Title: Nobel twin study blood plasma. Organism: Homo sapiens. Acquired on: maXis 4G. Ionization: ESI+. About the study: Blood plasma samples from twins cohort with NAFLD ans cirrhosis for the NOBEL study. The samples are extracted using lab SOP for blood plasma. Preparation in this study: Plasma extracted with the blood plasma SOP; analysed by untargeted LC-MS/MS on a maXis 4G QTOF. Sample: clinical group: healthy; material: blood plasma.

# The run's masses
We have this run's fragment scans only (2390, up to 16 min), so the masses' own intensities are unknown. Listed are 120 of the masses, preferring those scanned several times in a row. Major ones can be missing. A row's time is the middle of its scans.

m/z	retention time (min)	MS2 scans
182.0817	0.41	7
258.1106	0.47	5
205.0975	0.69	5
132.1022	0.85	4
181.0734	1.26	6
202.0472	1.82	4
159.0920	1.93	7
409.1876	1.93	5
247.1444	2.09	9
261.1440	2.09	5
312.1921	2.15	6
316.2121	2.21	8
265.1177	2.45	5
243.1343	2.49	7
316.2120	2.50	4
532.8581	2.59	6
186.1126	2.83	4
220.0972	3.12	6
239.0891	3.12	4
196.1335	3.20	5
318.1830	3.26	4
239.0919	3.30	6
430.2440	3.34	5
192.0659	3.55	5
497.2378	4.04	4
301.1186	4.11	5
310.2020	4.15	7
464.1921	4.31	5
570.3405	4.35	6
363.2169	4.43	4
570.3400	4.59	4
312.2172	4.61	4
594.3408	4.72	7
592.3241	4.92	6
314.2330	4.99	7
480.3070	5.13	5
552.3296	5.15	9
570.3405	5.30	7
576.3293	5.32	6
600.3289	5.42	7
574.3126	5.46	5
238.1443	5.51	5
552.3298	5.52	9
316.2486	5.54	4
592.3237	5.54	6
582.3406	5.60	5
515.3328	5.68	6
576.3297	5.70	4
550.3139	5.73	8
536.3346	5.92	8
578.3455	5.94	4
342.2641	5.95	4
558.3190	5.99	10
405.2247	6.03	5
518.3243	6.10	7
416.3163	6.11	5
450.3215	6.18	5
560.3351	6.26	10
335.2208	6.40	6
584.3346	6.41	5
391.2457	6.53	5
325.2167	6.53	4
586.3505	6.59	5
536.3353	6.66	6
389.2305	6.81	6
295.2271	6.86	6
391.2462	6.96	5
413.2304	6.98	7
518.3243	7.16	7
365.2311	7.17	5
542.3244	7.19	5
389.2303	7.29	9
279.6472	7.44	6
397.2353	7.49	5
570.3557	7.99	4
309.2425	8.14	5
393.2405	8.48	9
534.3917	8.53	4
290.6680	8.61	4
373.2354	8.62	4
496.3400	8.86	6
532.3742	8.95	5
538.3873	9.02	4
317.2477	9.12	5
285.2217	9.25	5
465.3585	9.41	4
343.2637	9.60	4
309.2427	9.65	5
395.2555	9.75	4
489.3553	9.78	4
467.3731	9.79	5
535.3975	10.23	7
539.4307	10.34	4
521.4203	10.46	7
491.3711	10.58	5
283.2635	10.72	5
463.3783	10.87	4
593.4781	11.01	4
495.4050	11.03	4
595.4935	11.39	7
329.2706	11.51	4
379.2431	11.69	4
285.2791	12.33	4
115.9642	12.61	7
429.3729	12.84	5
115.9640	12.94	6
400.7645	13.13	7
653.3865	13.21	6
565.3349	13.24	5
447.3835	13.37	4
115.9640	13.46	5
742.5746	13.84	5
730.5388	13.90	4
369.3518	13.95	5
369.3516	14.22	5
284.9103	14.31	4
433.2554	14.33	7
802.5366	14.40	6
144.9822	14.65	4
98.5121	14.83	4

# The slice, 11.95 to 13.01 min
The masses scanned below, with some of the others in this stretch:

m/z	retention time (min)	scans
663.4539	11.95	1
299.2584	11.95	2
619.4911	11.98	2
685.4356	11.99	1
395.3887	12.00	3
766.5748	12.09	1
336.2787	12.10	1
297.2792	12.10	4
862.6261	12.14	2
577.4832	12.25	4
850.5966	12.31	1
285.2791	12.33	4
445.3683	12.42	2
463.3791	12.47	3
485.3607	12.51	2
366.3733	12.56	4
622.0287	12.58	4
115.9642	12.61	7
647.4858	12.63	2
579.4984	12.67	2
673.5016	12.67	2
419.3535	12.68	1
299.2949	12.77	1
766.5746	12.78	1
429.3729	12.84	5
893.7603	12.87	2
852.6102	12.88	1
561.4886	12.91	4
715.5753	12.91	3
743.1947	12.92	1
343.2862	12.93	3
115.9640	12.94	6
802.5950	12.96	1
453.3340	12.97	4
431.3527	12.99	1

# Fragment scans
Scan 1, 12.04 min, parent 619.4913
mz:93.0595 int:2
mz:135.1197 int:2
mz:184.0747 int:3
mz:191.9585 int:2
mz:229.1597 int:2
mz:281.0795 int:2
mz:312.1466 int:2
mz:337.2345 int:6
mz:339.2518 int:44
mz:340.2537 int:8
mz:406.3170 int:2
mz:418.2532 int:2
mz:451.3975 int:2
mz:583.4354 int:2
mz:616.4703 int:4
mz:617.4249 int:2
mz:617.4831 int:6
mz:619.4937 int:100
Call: Assigned ions: 337.2345 C18H34NaO4+, 229.1597 C16H21O+. Ion formula probably C36H68NaO6+. Estimated probability 0.55.

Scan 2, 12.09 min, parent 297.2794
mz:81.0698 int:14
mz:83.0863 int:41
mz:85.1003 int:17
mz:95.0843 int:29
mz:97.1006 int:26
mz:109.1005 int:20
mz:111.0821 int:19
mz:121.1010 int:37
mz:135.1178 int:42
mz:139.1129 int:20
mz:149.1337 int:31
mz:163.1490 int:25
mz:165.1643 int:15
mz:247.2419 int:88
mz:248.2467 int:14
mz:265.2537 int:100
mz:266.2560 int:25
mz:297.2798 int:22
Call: Precursor loses CH4O to 265.2537. Fragments: 265.2537 C18H33O+, 247.2419 C18H31+, 135.1178 C10H15+, 83.0863 C6H11+. Ion C19H37O2+, likely [M+H]+ of C19H36O2; structure open. Estimated probability 0.82. Likely class: Fatty Acyls.

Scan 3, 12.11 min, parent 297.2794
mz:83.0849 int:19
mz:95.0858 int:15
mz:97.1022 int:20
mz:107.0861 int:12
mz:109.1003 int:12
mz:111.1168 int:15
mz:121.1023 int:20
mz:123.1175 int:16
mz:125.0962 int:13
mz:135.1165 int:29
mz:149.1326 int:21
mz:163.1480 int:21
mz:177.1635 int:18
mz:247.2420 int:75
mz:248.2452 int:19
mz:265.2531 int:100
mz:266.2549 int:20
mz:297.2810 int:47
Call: Precursor loses CH4O to 265.2531. Ion C19H37O2+, likely [M+H]+ of C19H36O2; structure open. Estimated probability 0.95. Likely class: Fatty Acyls.

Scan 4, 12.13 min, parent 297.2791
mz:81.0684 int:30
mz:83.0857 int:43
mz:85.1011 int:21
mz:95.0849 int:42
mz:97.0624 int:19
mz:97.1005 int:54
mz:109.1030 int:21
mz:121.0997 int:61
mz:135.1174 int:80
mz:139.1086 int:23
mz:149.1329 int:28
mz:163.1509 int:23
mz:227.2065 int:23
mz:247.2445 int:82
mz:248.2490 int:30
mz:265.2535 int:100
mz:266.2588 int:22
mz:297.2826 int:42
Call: Precursor loses CH4O to 265.2535. Ion C19H37O2+, likely [M+H]+ of C19H36O2; structure open.

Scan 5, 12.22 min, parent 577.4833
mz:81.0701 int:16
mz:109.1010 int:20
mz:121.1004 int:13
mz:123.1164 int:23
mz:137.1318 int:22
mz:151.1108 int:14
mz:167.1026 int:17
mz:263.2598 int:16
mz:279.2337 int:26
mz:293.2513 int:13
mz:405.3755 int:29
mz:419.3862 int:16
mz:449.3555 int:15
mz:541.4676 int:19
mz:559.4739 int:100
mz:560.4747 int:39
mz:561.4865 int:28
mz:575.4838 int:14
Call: Precursor loses H2O to 559.4739. Ion formula probably C36H65O5+.

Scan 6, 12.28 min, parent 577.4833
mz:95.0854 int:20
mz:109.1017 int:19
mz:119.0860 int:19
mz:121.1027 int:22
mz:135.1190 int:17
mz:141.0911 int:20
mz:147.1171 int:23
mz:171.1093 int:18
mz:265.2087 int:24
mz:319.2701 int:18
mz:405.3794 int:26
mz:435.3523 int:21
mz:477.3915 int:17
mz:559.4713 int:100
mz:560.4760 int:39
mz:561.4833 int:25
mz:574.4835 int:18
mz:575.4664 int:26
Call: Precursor loses H2O to 559.4713. Assigned ions: 559.4713 C36H63O4+, 147.1171 C11H15+. Ion formula probably C36H65O5+.

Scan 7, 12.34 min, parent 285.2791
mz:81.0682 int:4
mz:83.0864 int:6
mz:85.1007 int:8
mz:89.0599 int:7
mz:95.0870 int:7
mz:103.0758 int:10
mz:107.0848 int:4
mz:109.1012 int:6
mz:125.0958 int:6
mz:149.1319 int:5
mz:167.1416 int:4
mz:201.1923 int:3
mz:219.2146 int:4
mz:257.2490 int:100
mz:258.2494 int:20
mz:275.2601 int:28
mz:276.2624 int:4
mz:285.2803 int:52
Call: Composition C18H37O2+; not identified further. A better scan would help confirm this.

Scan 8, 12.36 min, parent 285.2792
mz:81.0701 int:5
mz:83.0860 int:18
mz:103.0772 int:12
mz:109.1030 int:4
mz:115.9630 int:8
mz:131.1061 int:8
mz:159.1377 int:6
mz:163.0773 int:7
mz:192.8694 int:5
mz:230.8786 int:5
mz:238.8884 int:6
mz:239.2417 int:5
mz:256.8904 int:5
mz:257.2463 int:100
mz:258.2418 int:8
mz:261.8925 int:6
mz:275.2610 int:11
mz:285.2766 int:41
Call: Composition C18H37O2+; not identified further.

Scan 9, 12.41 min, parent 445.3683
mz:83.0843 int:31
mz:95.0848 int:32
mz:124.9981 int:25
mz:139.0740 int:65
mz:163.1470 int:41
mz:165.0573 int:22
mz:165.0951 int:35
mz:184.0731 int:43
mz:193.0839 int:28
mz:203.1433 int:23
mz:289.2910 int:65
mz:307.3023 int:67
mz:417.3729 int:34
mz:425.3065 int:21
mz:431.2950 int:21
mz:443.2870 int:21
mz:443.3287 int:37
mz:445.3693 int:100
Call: Precursor loses CO to 417.3729. No confident formula. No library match.

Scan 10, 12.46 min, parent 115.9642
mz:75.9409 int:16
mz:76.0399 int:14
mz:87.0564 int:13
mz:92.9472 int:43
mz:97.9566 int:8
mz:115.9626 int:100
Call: Reads as inorganic or metal-containing ion. Estimated probability 0.65.

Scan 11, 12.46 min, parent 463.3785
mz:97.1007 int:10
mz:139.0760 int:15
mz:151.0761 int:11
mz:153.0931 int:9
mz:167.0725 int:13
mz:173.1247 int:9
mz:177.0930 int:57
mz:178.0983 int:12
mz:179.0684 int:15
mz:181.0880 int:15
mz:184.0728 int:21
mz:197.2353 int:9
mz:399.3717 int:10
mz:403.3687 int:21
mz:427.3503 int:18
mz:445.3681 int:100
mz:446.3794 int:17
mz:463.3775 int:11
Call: Precursor loses H2O to 445.3681. Ion C29H51O4+, likely [M+H]+ of C29H50O4; structure open.

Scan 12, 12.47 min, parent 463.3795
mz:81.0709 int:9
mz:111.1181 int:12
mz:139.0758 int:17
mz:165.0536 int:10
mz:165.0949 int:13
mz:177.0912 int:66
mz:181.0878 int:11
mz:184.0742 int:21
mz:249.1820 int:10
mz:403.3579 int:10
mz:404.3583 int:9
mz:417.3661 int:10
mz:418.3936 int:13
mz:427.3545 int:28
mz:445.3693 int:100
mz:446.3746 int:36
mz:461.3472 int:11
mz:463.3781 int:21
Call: Precursor loses H2O to 445.3693, C2H4O2 to 403.3579. Peaks explained: 445.3693 C29H49O3+, 403.3579 C27H47O2+, 177.0912 C11H13O2+, 139.0758 C8H11O2+, 81.0709 C6H9+. Ion formula probably C29H51O4+. Estimated probability 0.55.
Possible structures for C29H50O4 [M+H]+ (probability):
- Alpha-Tocospiro A, CC(=O)C1(O)C(C)=C(C)C(=O)C12CCC(C)(CCCC(C)CCCC(C)CCCC(C)C)O2: 0.15
- other: 0.85

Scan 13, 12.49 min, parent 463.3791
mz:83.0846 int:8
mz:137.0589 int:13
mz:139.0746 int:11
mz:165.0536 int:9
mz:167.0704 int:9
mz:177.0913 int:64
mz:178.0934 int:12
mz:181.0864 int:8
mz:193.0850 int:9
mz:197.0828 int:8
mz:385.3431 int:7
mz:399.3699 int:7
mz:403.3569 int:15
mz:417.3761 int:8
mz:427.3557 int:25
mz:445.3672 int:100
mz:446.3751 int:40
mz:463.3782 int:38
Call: Precursor loses H2O to 445.3672, C2H4O2 to 403.3569. Ion C29H51O4+, likely [M+H]+ of C29H50O4; structure open. Estimated probability 0.82.
Possible structures for C29H50O4 [M+H]+ (probability):
- CC1=C(C)C(=O)C2(CCC(C)(O)CCCC(C)CCCC(C)CCCC(C)C)OC2(C)C1=O: 0.12
- Alpha-Tocospiro A, CC(=O)C1(O)C(C)=C(C)C(=O)C12CCC(C)(CCCC(C)CCCC(C)CCCC(C)C)O2: 0.11
- CC1=C(CCC(C)(O)CCCC(C)CCCC(C)CCCC(C)C)C(=O)C2(C)OC2(C)C1=O: 0.11
- CC(=O)C12OC(C)(CCCC(C)CCCC(C)CCCC(C)C)CCC1(O)C(=O)C(C)=C2C: 0.05
- CC1=C2CCC(C)(CCCC(C)CCCC(C)CCCC(C)C)OC23OC3(C)C(C)(O)C1=O: 0.03
- other: 0.58

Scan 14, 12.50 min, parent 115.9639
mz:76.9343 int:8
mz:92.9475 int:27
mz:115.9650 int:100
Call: Reads as inorganic or metal-containing ion. A better scan would help confirm this. Estimated probability 0.78.

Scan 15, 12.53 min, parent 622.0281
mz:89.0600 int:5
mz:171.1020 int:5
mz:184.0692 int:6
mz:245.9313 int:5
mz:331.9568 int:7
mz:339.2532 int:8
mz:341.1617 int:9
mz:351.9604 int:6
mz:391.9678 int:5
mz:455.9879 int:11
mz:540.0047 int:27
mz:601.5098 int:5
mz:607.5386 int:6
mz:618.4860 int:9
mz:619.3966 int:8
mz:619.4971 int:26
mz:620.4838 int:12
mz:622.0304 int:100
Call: Low-mass fragments fit 171.1020 C9H15O3+, 89.0600 C4H9O2+. Commonly read as 89.0600 (polyethylene glycol unit), though other structures fit. No confident formula. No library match.

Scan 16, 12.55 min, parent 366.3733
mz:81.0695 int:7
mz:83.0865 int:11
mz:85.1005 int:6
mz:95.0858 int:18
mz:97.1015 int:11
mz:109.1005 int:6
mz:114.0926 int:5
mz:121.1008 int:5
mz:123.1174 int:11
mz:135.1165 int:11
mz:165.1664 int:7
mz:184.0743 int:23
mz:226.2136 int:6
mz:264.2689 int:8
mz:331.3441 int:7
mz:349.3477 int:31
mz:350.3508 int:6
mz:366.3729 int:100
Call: Precursor loses NH3 to 349.3477. Low-mass fragments fit 135.1165 C10H15+, 123.1174 C9H15+, 97.1015 C7H13+, 95.0858 C7H11+, 81.0695 C6H9+. No confident formula. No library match.

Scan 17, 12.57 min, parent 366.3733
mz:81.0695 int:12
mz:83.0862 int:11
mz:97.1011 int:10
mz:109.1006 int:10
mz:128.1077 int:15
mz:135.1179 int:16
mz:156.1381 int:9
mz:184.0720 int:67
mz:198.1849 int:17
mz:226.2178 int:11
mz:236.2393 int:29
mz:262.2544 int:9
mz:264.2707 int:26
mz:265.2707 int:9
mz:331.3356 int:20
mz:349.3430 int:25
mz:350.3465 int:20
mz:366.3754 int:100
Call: Precursor loses H2O + NH3 to 331.3356. Low-mass fragments fit 156.1381 C9H18NO+, 109.1006 C8H13+, 97.1011 C7H13+, 83.0862 C6H11+, 81.0695 C6H9+. No confident formula. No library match.

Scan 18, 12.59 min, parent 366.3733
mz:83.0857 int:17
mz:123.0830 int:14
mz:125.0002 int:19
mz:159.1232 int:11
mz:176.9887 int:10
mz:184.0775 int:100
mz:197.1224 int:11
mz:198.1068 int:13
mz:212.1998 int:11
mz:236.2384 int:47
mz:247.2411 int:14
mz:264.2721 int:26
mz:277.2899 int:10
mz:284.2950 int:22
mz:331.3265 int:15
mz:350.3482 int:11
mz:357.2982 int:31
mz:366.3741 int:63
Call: Ion formula probably C24H48NO+. Some main peaks are unassigned, so the spectrum may be mixed.

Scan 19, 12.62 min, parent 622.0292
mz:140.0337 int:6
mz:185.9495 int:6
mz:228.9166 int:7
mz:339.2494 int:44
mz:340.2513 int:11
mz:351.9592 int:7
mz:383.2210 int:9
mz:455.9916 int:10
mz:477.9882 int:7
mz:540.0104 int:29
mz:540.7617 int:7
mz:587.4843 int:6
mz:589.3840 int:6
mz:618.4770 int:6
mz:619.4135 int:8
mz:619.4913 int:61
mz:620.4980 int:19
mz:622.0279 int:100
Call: Low-mass fragments fit 140.0337 C6H6NO3+. No confident formula. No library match.

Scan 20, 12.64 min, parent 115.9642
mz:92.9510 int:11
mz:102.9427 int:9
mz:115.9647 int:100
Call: Reads as inorganic or metal-containing ion. A better scan would help confirm this. Estimated probability 0.78.

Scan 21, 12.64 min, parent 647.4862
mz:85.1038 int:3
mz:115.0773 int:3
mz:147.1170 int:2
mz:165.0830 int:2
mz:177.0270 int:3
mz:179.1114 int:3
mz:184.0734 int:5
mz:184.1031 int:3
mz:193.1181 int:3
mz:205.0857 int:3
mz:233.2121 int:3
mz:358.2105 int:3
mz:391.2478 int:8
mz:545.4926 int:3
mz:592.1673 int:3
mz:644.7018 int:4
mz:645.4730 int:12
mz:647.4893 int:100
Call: Low-mass fragments fit 147.1170 C11H15+. No confident formula. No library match.

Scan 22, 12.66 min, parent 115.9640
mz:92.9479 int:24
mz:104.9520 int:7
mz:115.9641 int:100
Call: Reads as inorganic or metal-containing ion. A better scan would help confirm this. Estimated probability 0.78.

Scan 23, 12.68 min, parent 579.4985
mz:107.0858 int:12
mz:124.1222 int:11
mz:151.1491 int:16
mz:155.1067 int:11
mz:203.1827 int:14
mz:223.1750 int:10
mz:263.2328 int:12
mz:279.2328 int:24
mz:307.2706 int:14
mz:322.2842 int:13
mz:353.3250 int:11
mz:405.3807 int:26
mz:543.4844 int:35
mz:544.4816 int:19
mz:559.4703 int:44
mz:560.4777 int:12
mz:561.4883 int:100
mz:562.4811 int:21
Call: Precursor loses H2O to 561.4883. Composition C36H67O5+; not identified further.

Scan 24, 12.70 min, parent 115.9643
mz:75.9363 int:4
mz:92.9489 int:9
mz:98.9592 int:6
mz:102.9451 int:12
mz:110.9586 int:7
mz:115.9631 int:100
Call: Reads as inorganic or metal-containing ion. Estimated probability 0.65.

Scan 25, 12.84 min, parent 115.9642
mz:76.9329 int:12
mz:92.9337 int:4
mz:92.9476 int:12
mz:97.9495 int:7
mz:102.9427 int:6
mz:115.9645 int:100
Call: Reads as inorganic or metal-containing ion. Estimated probability 0.65.

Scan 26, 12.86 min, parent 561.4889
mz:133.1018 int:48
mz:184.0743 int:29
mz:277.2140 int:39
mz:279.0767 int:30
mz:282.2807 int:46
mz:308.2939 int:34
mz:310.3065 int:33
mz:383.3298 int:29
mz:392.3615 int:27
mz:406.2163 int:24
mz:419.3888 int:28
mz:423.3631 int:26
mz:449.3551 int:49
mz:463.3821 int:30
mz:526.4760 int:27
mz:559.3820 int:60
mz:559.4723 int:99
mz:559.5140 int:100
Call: Low-mass fragments fit 133.1018 C10H13+. No confident formula. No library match.

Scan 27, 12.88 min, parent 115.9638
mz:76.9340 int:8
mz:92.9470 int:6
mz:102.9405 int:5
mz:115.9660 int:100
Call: Reads as inorganic or metal-containing ion. A better scan would help confirm this. Estimated probability 0.78.

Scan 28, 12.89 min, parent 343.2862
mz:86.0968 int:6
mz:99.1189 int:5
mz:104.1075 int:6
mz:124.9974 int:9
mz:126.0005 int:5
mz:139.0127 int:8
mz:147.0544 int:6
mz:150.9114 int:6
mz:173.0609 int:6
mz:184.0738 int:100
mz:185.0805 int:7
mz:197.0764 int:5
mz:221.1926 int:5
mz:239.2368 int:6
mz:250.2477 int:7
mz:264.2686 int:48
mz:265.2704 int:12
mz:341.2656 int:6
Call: Low-mass fragments fit 104.1075 C5H14NO+, 86.0968 C5H12N+. No confident formula. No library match.

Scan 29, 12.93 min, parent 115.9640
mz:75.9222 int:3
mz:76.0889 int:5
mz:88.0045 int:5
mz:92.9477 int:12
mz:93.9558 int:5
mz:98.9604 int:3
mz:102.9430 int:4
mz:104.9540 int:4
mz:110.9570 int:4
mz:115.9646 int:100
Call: Reads as inorganic or metal-containing ion. Estimated probability 0.65.

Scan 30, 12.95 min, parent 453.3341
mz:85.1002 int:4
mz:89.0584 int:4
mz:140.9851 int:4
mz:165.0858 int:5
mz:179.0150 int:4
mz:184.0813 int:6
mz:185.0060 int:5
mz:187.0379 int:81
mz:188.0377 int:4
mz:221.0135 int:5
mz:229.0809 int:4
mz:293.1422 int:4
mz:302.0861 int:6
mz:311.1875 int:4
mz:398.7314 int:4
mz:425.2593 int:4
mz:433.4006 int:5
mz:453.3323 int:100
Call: Ion formula probably C28H46NaO3+. This ion alone may not settle the call.

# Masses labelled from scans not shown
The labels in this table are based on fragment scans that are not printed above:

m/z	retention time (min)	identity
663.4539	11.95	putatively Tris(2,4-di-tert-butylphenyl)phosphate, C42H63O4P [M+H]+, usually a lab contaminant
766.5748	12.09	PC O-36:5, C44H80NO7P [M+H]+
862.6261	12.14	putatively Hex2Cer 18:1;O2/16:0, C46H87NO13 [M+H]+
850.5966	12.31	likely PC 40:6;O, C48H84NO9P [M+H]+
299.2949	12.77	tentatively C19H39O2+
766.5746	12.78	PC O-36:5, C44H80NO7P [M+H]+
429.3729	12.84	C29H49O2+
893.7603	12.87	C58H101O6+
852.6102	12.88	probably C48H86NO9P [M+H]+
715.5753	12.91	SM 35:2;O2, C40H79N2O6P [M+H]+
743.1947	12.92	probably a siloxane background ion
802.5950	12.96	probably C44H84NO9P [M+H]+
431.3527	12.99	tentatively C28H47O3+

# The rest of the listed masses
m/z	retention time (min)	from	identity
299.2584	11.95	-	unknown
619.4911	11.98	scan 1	tentatively C36H68NaO6+
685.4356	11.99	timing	probably [M+Na]+ of the molecule that gives 663.4539 (putatively Tris(2,4-di-tert-butylphenyl)phosphate), usually a lab contaminant
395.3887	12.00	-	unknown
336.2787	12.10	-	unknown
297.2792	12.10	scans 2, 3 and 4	probably C19H36O2 [M+H]+
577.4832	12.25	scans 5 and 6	tentatively C36H65O5+
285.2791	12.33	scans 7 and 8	probably C18H37O2+
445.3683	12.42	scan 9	unknown
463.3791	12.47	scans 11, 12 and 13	probably C29H50O4 [M+H]+
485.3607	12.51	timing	probably [M+Na]+ of the molecule that gives 463.3791 (C29H50O4)
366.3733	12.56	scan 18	tentatively C24H48NO+ (the spectrum may be mixed)
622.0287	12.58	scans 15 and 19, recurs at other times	unknown (perhaps background, or a peak's tail)
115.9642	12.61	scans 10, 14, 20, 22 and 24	probably an inorganic or metal-containing ion
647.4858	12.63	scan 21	unknown
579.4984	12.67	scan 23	probably C36H67O5+
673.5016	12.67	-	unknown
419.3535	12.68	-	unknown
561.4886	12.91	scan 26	unknown
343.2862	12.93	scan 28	unknown
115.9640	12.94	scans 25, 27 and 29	probably an inorganic or metal-containing ion
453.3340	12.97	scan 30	tentatively C28H46NaO3+

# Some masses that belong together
- At 11.95 min, 2 masses probably come from one molecule, putatively Tris(2,4-di-tert-butylphenyl)phosphate (C42H63O4P), usually a lab contaminant: 663.4539 [M+H]+ and 685.4356 [M+Na]+.
- At 12.47 min, 2 masses probably come from one molecule, C29H50O4: 463.3791 [M+H]+ and 485.3607 [M+Na]+.